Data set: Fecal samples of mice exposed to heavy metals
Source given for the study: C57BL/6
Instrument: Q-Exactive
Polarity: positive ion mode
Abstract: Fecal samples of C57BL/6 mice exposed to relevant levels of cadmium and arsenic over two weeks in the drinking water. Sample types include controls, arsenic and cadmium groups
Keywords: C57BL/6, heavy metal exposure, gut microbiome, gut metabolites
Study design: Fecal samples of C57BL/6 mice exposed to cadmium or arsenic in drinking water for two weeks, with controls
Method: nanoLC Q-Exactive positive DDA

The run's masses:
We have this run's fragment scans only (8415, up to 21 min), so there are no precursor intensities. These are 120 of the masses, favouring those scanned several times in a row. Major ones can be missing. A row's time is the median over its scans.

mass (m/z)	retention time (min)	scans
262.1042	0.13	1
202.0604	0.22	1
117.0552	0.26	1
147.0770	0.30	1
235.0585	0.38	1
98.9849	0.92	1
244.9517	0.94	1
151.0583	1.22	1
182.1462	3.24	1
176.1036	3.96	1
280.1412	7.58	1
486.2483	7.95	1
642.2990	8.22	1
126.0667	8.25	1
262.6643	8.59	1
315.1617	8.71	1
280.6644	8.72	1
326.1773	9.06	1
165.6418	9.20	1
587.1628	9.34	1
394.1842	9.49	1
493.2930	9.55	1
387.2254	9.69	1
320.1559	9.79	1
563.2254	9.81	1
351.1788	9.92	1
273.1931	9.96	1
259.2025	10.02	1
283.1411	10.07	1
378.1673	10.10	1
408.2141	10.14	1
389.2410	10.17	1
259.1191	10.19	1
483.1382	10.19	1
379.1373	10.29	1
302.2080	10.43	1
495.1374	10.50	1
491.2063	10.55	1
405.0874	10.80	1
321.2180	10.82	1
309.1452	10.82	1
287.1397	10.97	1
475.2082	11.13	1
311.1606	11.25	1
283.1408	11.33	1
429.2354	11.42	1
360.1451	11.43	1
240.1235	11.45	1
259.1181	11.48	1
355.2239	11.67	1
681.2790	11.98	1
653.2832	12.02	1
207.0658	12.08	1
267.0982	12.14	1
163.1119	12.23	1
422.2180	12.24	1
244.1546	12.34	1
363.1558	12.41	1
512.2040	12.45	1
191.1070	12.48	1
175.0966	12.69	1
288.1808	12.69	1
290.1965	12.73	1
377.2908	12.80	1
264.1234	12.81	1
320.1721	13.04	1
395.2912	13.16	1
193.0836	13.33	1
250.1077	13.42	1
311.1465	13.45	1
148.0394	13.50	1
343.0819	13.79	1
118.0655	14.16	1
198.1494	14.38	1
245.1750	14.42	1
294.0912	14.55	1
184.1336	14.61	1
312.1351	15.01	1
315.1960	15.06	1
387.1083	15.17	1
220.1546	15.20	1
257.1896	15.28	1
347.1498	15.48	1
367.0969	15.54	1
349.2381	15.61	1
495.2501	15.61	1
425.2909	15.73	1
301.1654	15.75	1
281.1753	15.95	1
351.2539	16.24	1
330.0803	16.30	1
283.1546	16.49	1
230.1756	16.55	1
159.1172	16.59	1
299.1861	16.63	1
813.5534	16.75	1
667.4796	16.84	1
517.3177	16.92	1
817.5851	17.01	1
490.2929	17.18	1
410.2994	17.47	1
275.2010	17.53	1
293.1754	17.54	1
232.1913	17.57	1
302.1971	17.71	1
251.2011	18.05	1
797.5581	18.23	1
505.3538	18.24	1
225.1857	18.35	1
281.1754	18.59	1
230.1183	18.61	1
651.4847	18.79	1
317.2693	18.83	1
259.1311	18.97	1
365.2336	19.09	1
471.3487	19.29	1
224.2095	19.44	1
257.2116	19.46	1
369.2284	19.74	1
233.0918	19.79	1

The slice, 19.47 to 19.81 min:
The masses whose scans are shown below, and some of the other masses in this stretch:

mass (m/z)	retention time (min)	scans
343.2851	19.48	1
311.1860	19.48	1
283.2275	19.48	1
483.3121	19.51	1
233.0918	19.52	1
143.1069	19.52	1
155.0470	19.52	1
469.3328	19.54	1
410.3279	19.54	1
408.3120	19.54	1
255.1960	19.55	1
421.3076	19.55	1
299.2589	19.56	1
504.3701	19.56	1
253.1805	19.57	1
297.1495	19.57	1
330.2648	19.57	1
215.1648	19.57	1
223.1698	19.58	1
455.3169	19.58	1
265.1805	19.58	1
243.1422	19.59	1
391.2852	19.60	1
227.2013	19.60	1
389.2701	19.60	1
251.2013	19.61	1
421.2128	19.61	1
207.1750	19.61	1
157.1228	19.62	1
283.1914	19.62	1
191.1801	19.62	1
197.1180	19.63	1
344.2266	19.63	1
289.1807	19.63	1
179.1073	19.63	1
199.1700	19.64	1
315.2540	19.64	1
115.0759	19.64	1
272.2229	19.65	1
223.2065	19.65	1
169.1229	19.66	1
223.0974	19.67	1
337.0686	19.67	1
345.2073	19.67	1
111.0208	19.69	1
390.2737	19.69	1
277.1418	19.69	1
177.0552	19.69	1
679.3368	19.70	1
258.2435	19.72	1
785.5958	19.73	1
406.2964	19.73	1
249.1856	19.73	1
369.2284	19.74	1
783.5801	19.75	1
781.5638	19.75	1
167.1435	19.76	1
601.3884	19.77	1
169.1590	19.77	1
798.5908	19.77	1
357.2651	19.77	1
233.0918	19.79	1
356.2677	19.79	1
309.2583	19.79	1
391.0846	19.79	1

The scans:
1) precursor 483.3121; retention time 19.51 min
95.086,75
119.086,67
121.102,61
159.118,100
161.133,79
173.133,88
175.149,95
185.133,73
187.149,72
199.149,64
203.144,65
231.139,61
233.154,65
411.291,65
Composition C30H43O5+; not identified further. (p = 0.99).
Assigned peaks: 95.086 C7H11+ | 119.086 C9H11+ | 121.102 C9H13+ | 159.118 C12H15+ | 161.133 C12H17+ | 173.133 C13H17+ | 175.149 C13H19+ | 185.133 C14H17+ | 187.149 C14H19+ | 199.149 C15H19+ | 203.144 C14H19O+ | 231.139 C15H19O2+ | 233.154 C15H21O2+ | 411.291 C27H39O3+ loss of C3H4O2

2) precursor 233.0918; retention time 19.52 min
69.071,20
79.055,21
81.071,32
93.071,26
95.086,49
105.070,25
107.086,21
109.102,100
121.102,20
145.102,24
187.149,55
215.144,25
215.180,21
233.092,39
Tentative composition C8H19NaO4P+. Another ion of the same compound would help confirm this. (p = 0.88).
Assigned peaks: 69.071 C5H9+ | 79.055 C6H7+ | 81.071 C6H9+ | 93.071 C7H9+ | 95.086 C7H11+ | 105.070 C8H9+ | 107.086 C8H11+ | 109.102 C8H13+ | 233.092 C8H19NaO4P+ precursor

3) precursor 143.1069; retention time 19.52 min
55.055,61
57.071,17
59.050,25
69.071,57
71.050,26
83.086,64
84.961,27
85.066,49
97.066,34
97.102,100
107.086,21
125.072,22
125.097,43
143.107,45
Likely formula C8H14O2 ([M+H]+, ion C8H15O2+). (p = 0.83).
Assigned peaks: 55.055 C4H7+ loss of C4H8O2 | 57.071 C4H9+ loss of C4H6O2 | 59.050 C3H7O+ loss of C5H8O | 69.071 C5H9+ loss of C3H6O2 | 71.050 C4H7O+ loss of C4H8O | 83.086 C6H11+ loss of C2H4O2 | 85.066 C5H9O+ loss of C3H6O | 97.066 C6H9O+ loss of C2H6O | 97.102 C7H13+ loss of CH2O2 | 107.086 C8H11+ loss of 2 H2O | 125.097 C8H13O+ loss of H2O | 143.107 C8H15O2+ precursor

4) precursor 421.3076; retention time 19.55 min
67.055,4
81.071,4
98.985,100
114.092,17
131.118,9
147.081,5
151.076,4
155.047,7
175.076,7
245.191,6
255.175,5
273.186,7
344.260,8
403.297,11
Low-mass fragments fit 131.118 C6H15N2O+, 114.092 C6H12NO+. No confident formula. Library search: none.

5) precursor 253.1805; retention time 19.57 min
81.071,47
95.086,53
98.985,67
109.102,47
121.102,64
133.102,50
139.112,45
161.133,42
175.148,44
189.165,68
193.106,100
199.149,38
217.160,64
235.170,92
Composition C15H25O3+; not identified further. (p = 1.00).
Assigned peaks: 81.071 C6H9+ loss of C9H16O3 | 95.086 C7H11+ loss of C8H14O3 | 109.102 C8H13+ loss of C7H12O3 | 121.102 C9H13+ loss of C6H12O3 | 133.102 C10H13+ loss of C5H12O3 | 139.112 C9H15O+ loss of C6H10O2 | 161.133 C12H17+ loss of C3H8O3 | 175.148 C13H19+ loss of C2H6O3 | 189.165 C14H21+ loss of CH2O2 + H2O | 199.149 C15H19+ loss of 3 H2O | 217.160 C15H21O+ loss of 2 H2O | 235.170 C15H23O2+ loss of H2O

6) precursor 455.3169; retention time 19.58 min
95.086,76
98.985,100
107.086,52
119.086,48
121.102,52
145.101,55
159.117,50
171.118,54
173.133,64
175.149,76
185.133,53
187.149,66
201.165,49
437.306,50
Composition C29H43O4+; not identified further. (p = 1.00).
Assigned peaks: 95.086 C7H11+ | 107.086 C8H11+ | 119.086 C9H11+ | 121.102 C9H13+ | 145.101 C11H13+ | 159.117 C12H15+ | 171.118 C13H15+ | 173.133 C13H17+ | 175.149 C13H19+ | 185.133 C14H17+ | 187.149 C14H19+ | 201.165 C15H21+ | 437.306 C29H41O3+ loss of H2O

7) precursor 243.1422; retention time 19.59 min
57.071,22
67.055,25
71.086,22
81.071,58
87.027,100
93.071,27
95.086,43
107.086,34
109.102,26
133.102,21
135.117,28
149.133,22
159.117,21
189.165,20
Formula candidates: C13H23O2S+ 0.76. Assuming C13H23O2S+: assigned ions: 159.117 C12H15+, 149.133 C11H17+, 135.117 C10H15+, 133.102 C10H13+, 109.102 C8H13+, 107.086 C8H11+, 95.086 C7H11+, 93.071 C7H9+, 87.027 C4H7S+, 81.071 C6H9+, 71.086 C5H11+, 67.055 C5H7+, 57.071 C4H9+. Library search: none.

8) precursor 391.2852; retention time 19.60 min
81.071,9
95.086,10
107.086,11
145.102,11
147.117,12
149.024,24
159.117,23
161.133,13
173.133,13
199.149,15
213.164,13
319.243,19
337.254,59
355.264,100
Likely formula C24H38O4 ([M+H]+, ion C24H39O4+). (p = 0.79). Class: Steroids and steroid derivatives.
Assigned peaks: 81.071 C6H9+ | 95.086 C7H11+ | 107.086 C8H11+ | 145.102 C11H13+ | 147.117 C11H15+ | 149.024 C8H5O3+ | 159.117 C12H15+ | 161.133 C12H17+ | 173.133 C13H17+ | 199.149 C15H19+ loss of C9H20O4 | 213.164 C16H21+ loss of C8H18O4 | 319.243 C24H31+ | 337.254 C24H33O+ loss of 3 H2O | 355.264 C24H35O2+ loss of 2 H2O
Structure candidates for C24H38O4 [M+H]+, most likely first: 3beta,6beta-Dihydroxychol-4-en-24-oic Acid, CC(CCC(=O)O)C1CCC2C3CC(O)C4=CC(O)CCC4(C)C3CCC12C: 6% | 3beta,7beta-Dihydroxychol-5-en-24-oic Acid, CC(CCC(=O)O)C1CCC2C3C(O)C=C4CC(O)CCC4(C)C3CCC12C: 6% | not listed: 88%

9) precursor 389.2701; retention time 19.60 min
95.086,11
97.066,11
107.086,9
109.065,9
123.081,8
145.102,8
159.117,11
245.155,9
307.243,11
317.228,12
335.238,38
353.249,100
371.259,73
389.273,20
Composition C24H37O4+; not identified further. (p = 1.00). Class: Steroids and steroid derivatives.
Assigned peaks: 95.086 C7H11+ | 97.066 C6H9O+ | 107.086 C8H11+ | 109.065 C7H9O+ | 123.081 C8H11O+ | 145.102 C11H13+ | 159.117 C12H15+ | 245.155 C16H21O2+ loss of C8H16O2 | 307.243 C23H31+ | 317.228 C24H29+ | 335.238 C24H31O+ loss of 3 H2O | 353.249 C24H33O2+ loss of 2 H2O | 371.259 C24H35O3+ loss of H2O | 389.273 C24H37O4+ precursor

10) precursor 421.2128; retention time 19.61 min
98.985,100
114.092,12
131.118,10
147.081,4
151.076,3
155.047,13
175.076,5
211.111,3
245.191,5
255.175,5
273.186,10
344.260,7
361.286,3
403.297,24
Composition C16H39O8P2+; not identified further. (p = 0.94). Class: Organic phosphoric acids and derivatives.
Assigned peaks: 98.985 H4O4P+ | 155.047 C4H12O4P+ | 175.076 C11H11O2+
Structure candidates for C8H19O4P [2M+H]+, most likely first: Di-n-butyl phosphate, CCCCOP(=O)(O)OCCCC: 17% | not listed: 83%

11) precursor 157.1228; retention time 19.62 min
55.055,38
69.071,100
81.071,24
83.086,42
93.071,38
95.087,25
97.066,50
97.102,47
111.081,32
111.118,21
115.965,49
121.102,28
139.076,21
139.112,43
Likely formula C9H16O2 ([M+H]+, ion C9H17O2+). (p = 0.95).
Assigned peaks: 55.055 C4H7+ loss of C5H10O2 | 69.071 C5H9+ loss of C4H8O2 | 81.071 C6H9+ loss of C3H8O2 | 83.086 C6H11+ loss of C3H6O2 | 93.071 C7H9+ | 95.087 C7H11+ loss of C2H6O2 | 97.066 C6H9O+ loss of C3H8O | 97.102 C7H13+ loss of C2H4O2 | 111.081 C7H11O+ loss of C2H6O | 111.118 C8H15+ loss of CH2O2 | 121.102 C9H13+ loss of 2 H2O | 139.112 C9H15O+ loss of H2O
Structure candidates for C9H16O2 [M+H]+, most likely first: Hept-trans-2-en-1-yl acetate, CCCCC=CCOC(C)=O: 3% | hex-2-en-1-yl propanoate, CCCC=CCOC(=O)CC: 3% | Delta-nonalactone, CCCCC1CCCC(=O)O1: 3% | Allyl hexanoate, C=CCOC(=O)CCCCC: 3% | not listed: 88%

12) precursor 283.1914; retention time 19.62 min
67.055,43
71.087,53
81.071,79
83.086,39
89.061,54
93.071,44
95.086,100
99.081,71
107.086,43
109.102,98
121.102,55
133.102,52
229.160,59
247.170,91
Likely formula C16H26O4 ([M+H]+, ion C16H27O4+). (p = 0.79).
Assigned peaks: 67.055 C5H7+ | 71.087 C5H11+ | 81.071 C6H9+ | 83.086 C6H11+ | 93.071 C7H9+ loss of C9H18O4 | 95.086 C7H11+ loss of C9H16O4 | 99.081 C6H11O+ loss of C10H16O3 | 107.086 C8H11+ loss of C8H16O4 | 109.102 C8H13+ loss of C8H14O4 | 121.102 C9H13+ loss of C7H14O4 | 133.102 C10H13+ loss of C6H14O4 | 229.160 C16H21O+ loss of 3 H2O | 247.170 C16H23O2+ loss of 2 H2O

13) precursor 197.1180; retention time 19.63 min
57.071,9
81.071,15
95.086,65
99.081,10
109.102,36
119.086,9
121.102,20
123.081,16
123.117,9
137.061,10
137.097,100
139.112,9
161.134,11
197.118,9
Composition C11H17O3+; not identified further. (p = 1.00).
Assigned peaks: 57.071 C4H9+ loss of C7H8O3 | 81.071 C6H9+ loss of C5H8O3 | 95.086 C7H11+ loss of C4H6O3 | 99.081 C6H11O+ loss of C5H6O2 | 109.102 C8H13+ loss of C3H4O3 | 119.086 C9H11+ loss of C2H6O3 | 121.102 C9H13+ loss of C2H4O3 | 123.081 C8H11O+ loss of C3H6O2 | 123.117 C9H15+ loss of C2H2O3 | 137.061 C8H9O2+ loss of C3H8O | 137.097 C9H13O+ loss of C2H4O2 | 139.112 C9H15O+ loss of C2H2O2 | 197.118 C11H17O3+ precursor

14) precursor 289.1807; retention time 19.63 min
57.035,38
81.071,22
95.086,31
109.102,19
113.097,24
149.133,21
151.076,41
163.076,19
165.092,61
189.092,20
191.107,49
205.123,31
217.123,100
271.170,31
Composition C18H25O3+; not identified further. (p = 0.99).
Assigned peaks: 57.035 C3H5O+ | 81.071 C6H9+ | 95.086 C7H11+ loss of C11H14O3 | 109.102 C8H13+ loss of C10H12O3 | 113.097 C7H13O+ loss of C11H12O2 | 149.133 C11H17+ loss of C7H8O3 | 151.076 C9H11O2+ loss of C9H14O | 163.076 C10H11O2+ loss of C8H14O | 165.092 C10H13O2+ loss of C8H12O | 189.092 C12H13O2+ loss of C6H12O | 191.107 C12H15O2+ loss of C6H10O | 205.123 C13H17O2+ loss of C5H8O | 217.123 C14H17O2+ loss of C4H8O | 271.170 C18H23O2+ loss of H2O

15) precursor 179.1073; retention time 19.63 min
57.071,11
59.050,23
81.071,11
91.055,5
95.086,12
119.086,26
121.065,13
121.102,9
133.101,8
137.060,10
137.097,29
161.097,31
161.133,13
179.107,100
Composition C11H15O2+; not identified further. Possibly formed in the source. (p = 1.00).
Assigned peaks: 57.071 C4H9+ loss of C7H6O2 | 59.050 C3H7O+ loss of C8H8O | 81.071 C6H9+ loss of C5H6O2 | 91.055 C7H7+ loss of C4H8O2 | 95.086 C7H11+ loss of C4H4O2 | 119.086 C9H11+ loss of C2H4O2 | 121.065 C8H9O+ loss of C3H6O | 121.102 C9H13+ loss of C2H2O2 | 133.101 C10H13+ loss of CH2O2 | 137.060 C8H9O2+ loss of C3H6 | 137.097 C9H13O+ loss of C2H2O | 161.097 C11H13O+ loss of H2O | 179.107 C11H15O2+ precursor

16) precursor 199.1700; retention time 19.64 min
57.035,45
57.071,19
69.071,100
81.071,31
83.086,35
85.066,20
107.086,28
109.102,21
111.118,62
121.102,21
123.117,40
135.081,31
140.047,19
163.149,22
Likely formula C12H22O2 ([M+H]+, ion C12H23O2+). (p = 1.00).
Assigned peaks: 57.035 C3H5O+ loss of C9H18O | 57.071 C4H9+ loss of C8H14O2 | 69.071 C5H9+ loss of C7H14O2 | 81.071 C6H9+ loss of C6H14O2 | 83.086 C6H11+ loss of C6H12O2 | 85.066 C5H9O+ loss of C7H14O | 107.086 C8H11+ | 109.102 C8H13+ loss of C4H10O2 | 111.118 C8H15+ loss of C4H8O2 | 121.102 C9H13+ | 123.117 C9H15+ loss of C3H8O2 | 163.149 C12H19+ loss of 2 H2O
Structure candidates for C12H22O2 [M+H]+, most likely first: 5-Dodecanolide, CCCCCCCC1CCCC(=O)O1: 14% | 2-Nonenyl propionate, CCCCCCC=CCOC(=O)CC: 4% | not listed: 82%

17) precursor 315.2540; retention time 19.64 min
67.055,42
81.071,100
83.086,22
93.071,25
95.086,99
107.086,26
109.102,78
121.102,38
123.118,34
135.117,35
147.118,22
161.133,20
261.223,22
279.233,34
Likely formula C18H34O4 ([M+H]+, ion C18H35O4+). (p = 0.80).
Assigned peaks: 67.055 C5H7+ | 81.071 C6H9+ | 83.086 C6H11+ | 93.071 C7H9+ | 95.086 C7H11+ | 107.086 C8H11+ | 109.102 C8H13+ | 121.102 C9H13+ | 123.118 C9H15+ loss of C9H20O4 | 135.117 C10H15+ | 147.118 C11H15+ | 161.133 C12H17+ | 261.223 C18H29O+ loss of 3 H2O | 279.233 C18H31O2+ loss of 2 H2O
Structure candidates for C18H34O4 [M+H]+, most likely first: 18-hydroxy-(9,10)-epoxy-octadecanoate, O=C(O)CCCCCCCC1OC1CCCCCCCCO: 10% | not listed: 90%

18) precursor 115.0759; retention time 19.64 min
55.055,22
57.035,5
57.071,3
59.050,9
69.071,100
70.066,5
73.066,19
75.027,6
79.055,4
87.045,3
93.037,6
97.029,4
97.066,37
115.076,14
Likely formula C6H10O2 ([M+H]+, ion C6H11O2+). (p = 0.99). Class: Lactones.
Assigned peaks: 55.055 C4H7+ loss of C2H4O2 | 57.035 C3H5O+ loss of C3H6O | 59.050 C3H7O+ loss of C3H4O | 69.071 C5H9+ loss of CH2O2 | 73.066 C4H9O+ loss of C2H2O | 97.066 C6H9O+ loss of H2O | 115.076 C6H11O2+ precursor

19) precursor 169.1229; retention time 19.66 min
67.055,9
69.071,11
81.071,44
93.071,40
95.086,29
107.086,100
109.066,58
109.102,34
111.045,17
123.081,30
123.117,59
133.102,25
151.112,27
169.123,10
Composition C10H17O2+; not identified further. (p = 1.00).
Assigned peaks: 67.055 C5H7+ loss of C5H10O2 | 69.071 C5H9+ loss of C5H8O2 | 81.071 C6H9+ loss of C4H8O2 | 93.071 C7H9+ loss of C3H8O2 | 95.086 C7H11+ loss of C3H6O2 | 107.086 C8H11+ loss of C2H6O2 | 109.066 C7H9O+ loss of C3H8O | 109.102 C8H13+ loss of C2H4O2 | 111.045 C6H7O2+ loss of C4H10 | 123.081 C8H11O+ loss of C2H6O | 123.117 C9H15+ loss of CH2O2 | 133.102 C10H13+ loss of 2 H2O | 151.112 C10H15O+ loss of H2O | 169.123 C10H17O2+ precursor

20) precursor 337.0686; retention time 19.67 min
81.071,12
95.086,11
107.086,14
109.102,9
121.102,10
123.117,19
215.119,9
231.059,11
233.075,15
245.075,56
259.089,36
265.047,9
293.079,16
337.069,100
Precursor loses CO2 to 293.079. Low-mass fragments fit 123.117 C9H15+, 121.102 C9H13+, 109.102 C8H13+, 107.086 C8H11+, 95.086 C7H11+, 81.071 C6H9+. No confident formula. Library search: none.

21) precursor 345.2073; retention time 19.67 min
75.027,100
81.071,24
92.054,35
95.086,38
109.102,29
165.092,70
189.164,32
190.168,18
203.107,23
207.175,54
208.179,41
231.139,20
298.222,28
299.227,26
Tentative composition C21H29O4+. (p = 0.56).
Assigned peaks: 81.071 C6H9+ | 95.086 C7H11+ | 109.102 C8H13+ | 165.092 C10H13O2+ loss of C11H16O2 | 189.164 C14H21+ loss of C7H8O4 | 203.107 C13H15O2+ loss of C8H14O2 | 207.175 C14H23O+ loss of C7H6O3 | 231.139 C15H19O2+ loss of C6H10O2

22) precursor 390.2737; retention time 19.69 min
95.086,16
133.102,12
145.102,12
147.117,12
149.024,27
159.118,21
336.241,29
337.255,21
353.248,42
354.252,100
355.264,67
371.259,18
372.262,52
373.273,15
Low-mass fragments fit 159.118 C12H15+, 147.117 C11H15+, 145.102 C11H13+, 133.102 C10H13+, 95.086 C7H11+. No confident formula. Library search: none.

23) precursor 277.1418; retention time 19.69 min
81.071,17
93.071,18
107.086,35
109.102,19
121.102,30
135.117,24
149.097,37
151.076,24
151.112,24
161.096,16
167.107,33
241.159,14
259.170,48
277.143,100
Tentative composition C14H22NaO4+. Another ion of the same compound would help confirm this. (p = 0.77).
Assigned peaks: 81.071 C6H9+ loss of C8H13NaO4 | 93.071 C7H9+ loss of C7H13NaO4 | 107.086 C8H11+ loss of C6H11NaO4 | 109.102 C8H13+ loss of C6H9NaO4 | 121.102 C9H13+ loss of C5H9NaO4 | 135.117 C10H15+ loss of C4H7NaO4 | 149.097 C10H13O+ loss of C4H9NaO3 | 151.076 C9H11O2+ loss of C5H11NaO2 | 151.112 C10H15O+ loss of C4H7NaO3 | 161.096 C11H13O+ | 167.107 C10H15O2+ loss of C4H7NaO2 | 277.143 C14H22NaO4+ precursor

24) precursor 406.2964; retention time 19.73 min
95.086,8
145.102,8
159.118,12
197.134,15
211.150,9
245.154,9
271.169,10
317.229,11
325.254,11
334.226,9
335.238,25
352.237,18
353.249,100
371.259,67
[M+NH4]+ of C24H36O4; a weak lead is 3,12-Diketocholanic acid, CC(CCC(=O)O)C1CCC2C3CCC4CC(=O)CCC4(C)C3CC(=O)C12C or something close to it. (p = 0.51).
Assigned peaks: 95.086 C7H11+ | 145.102 C11H13+ | 159.118 C12H15+ | 197.134 C15H17+ | 211.150 C16H19+ | 245.154 C16H21O2+ loss of C8H19NO2 | 317.229 C24H29+ | 325.254 C23H33O+ | 335.238 C24H31O+ | 353.249 C24H33O2+ loss of 2 H2O + NH3 | 371.259 C24H35O3+ loss of H2O + NH3
Structure candidates for C24H36O4 [M+NH4]+, most likely first: 3,12-Diketocholanic acid, CC(CCC(=O)O)C1CCC2C3CCC4CC(=O)CCC4(C)C3CC(=O)C12C: 24% | 3,7-Diketocholanic acid, CC(CCC(=O)O)C1CCC2C3C(=O)CC4CC(=O)CCC4(C)C3CCC12C: 11% | 3,6-Diketocholanic acid, CC(CCC(=O)O)C1CCC2C3CC(=O)C4CC(=O)CCC4(C)C3CCC12C: 5% | 3beta-Hydroxy-19-oxochol-5-en-24-oic Acid, CC(CCC(=O)O)C1CCC2C3CC=C4CC(O)CCC4(C=O)C3CCC12C: 5% | 7,12-Dioxo-5beta-cholan-24-oic acid, CC(CCC(=O)O)C1CCC2C3C(=O)CC4CCCCC4(C)C3CC(=O)C12C: 4% | not listed: 51%

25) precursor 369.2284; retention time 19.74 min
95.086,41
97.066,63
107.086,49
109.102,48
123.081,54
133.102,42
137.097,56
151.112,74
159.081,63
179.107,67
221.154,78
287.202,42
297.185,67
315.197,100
Likely formula C20H32O6 ([M+H]+, ion C20H33O6+). (p = 0.88).
Assigned peaks: 95.086 C7H11+ | 97.066 C6H9O+ | 107.086 C8H11+ | 109.102 C8H13+ | 123.081 C8H11O+ | 133.102 C10H13+ | 137.097 C9H13O+ | 151.112 C10H15O+ | 159.081 C11H11O+ | 179.107 C11H15O2+ loss of C9H18O4 | 221.154 C14H21O2+ loss of C6H12O4 | 287.202 C19H27O2+ | 297.185 C20H25O2+ | 315.197 C20H27O3+ loss of 3 H2O

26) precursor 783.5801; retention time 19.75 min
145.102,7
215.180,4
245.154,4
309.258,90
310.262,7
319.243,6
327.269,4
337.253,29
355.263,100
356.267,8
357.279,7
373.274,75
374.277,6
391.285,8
Tentative composition C48H79O8+. This spectrum alone may not be enough to confirm it.

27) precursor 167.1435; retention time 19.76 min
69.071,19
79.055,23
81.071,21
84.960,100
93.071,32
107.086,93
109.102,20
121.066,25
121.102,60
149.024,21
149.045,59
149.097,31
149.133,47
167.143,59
Composition C11H19O+; not identified further. (p = 1.00).
Assigned peaks: 69.071 C5H9+ loss of C6H10O | 79.055 C6H7+ loss of C5H12O | 81.071 C6H9+ loss of C5H10O | 93.071 C7H9+ loss of C4H10O | 107.086 C8H11+ loss of C3H8O | 109.102 C8H13+ loss of C3H6O | 121.102 C9H13+ loss of C2H6O | 149.133 C11H17+ loss of H2O | 167.143 C11H19O+ precursor

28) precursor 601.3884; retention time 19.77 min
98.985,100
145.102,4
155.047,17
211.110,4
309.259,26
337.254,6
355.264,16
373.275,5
Formula candidates: C37H54NaO5+ 0.15. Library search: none.

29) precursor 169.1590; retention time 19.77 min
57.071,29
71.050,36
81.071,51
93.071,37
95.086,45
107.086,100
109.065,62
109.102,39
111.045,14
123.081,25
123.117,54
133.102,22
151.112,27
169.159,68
Likely formula C11H20O ([M+H]+, ion C11H21O+). (p = 0.89).
Assigned peaks: 57.071 C4H9+ loss of C7H12O | 71.050 C4H7O+ loss of C7H14 | 81.071 C6H9+ loss of C5H12O | 95.086 C7H11+ loss of C4H10O | 107.086 C8H11+ | 109.102 C8H13+ loss of C3H8O | 123.117 C9H15+ loss of C2H6O | 169.159 C11H21O+ precursor

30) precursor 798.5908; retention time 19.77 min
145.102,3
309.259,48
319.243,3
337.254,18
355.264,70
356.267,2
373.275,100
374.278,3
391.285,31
[2M+NH4]+ of C24H38O4; a weak lead is 12-Ketolithocholic acid, CC(CCC(=O)O)C1CCC2C3CCC4CC(O)CCC4(C)C3CC(=O)C12C or something close to it. Another ion of the same compound would help confirm this. (p = 0.63).
Assigned peaks: 309.259 C23H33+ | 337.254 C24H33O+ | 355.264 C24H35O2+ | 373.275 C24H37O3+ | 391.285 C24H39O4+

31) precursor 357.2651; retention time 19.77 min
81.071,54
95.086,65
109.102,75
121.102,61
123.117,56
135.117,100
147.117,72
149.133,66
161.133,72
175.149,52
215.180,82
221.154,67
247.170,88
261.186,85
Tentative composition C20H37O5+. Another ion of the same compound would help confirm this. (p = 0.65).
Assigned peaks: 81.071 C6H9+ | 95.086 C7H11+ | 109.102 C8H13+ | 121.102 C9H13+ | 123.117 C9H15+ | 135.117 C10H15+ | 147.117 C11H15+ | 149.133 C11H17+ | 161.133 C12H17+ | 175.149 C13H19+ | 261.186 C17H25O2+

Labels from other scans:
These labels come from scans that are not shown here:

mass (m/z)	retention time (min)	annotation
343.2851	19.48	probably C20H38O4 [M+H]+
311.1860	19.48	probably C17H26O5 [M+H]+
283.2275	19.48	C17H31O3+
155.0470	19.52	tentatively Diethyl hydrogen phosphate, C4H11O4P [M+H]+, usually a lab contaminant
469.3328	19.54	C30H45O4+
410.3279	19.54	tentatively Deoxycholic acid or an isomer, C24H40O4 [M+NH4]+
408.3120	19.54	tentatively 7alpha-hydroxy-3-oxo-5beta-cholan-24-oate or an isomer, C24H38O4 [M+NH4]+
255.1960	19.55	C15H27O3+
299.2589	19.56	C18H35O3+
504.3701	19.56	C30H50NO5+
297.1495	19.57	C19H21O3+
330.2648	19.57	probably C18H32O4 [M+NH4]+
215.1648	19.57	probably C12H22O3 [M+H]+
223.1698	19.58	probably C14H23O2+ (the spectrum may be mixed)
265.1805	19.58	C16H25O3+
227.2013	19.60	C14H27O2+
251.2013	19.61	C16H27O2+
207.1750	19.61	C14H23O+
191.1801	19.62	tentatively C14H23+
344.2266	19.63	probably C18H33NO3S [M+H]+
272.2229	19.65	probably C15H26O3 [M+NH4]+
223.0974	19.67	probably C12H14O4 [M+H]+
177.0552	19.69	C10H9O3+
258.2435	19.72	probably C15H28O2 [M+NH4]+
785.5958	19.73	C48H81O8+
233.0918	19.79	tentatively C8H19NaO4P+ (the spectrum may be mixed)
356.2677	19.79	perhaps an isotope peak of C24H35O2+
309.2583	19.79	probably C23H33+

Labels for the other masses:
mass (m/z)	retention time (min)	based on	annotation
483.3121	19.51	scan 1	C30H43O5+
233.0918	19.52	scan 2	tentatively C8H19NaO4P+
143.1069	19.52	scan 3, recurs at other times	probably C8H14O2 [M+H]+ (perhaps background, or a peak's tail)
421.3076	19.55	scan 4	not assigned
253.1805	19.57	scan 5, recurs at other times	C15H25O3+ (perhaps background, or a peak's tail)
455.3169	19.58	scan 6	C29H43O4+
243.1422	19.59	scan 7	not assigned
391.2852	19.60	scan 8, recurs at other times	probably C24H38O4 [M+H]+ (perhaps background, or a peak's tail)
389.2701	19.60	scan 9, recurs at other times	C24H37O4+ (perhaps background, or a peak's tail)
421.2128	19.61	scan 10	C16H39O8P2+
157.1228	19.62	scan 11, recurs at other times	probably C9H16O2 [M+H]+ (perhaps background, or a peak's tail)
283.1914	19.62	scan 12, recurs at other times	probably C16H26O4 [M+H]+ (perhaps background, or a peak's tail)
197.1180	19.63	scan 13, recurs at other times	C11H17O3+ (perhaps background, or a peak's tail)
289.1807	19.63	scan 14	C18H25O3+
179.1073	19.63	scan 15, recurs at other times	C11H15O2+ (perhaps background, or a peak's tail)
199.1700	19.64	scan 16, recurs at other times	probably C12H22O2 [M+H]+ (perhaps background, or a peak's tail)
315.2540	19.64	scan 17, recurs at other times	probably C18H34O4 [M+H]+ (perhaps background, or a peak's tail)
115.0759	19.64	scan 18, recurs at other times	probably C6H10O2 [M+H]+ (perhaps background, or a peak's tail)
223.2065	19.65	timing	probably [M+H-H2O]+ of the molecule that gives 258.2435 (C15H28O2)
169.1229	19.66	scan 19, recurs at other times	C10H17O2+ (perhaps background, or a peak's tail)
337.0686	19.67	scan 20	not assigned
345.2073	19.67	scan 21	tentatively C21H29O4+
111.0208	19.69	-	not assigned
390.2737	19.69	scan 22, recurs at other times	not assigned (perhaps background, or a peak's tail)
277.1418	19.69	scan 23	tentatively C14H22NaO4+
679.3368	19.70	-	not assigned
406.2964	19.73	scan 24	tentatively 3,12-Diketocholanic acid or an isomer, C24H36O4 [M+NH4]+
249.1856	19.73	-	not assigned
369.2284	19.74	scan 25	probably C20H32O6 [M+H]+
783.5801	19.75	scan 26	tentatively C48H79O8+
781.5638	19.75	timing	probably [2M+H]+ of the molecule that gives 798.5908 (tentatively 12-Ketolithocholic acid or an isomer)
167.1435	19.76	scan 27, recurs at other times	C11H19O+ (perhaps background, or a peak's tail)
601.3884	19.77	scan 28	not assigned
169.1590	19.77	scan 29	probably C11H20O [M+H]+
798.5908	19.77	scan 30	tentatively 12-Ketolithocholic acid or an isomer, C24H38O4 [2M+NH4]+
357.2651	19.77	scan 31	tentatively C20H37O5+
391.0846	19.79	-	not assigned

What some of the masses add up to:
- At 19.72 min, 2 masses probably come from one molecule, C15H28O2: 258.2435 [M+NH4]+ and 223.2065 [M+H-H2O]+.
- At 19.77 min, 2 masses probably come from one molecule, tentatively 12-Ketolithocholic acid or an isomer (C24H38O4): 798.5908 [2M+NH4]+ and 781.5638 [2M+H]+.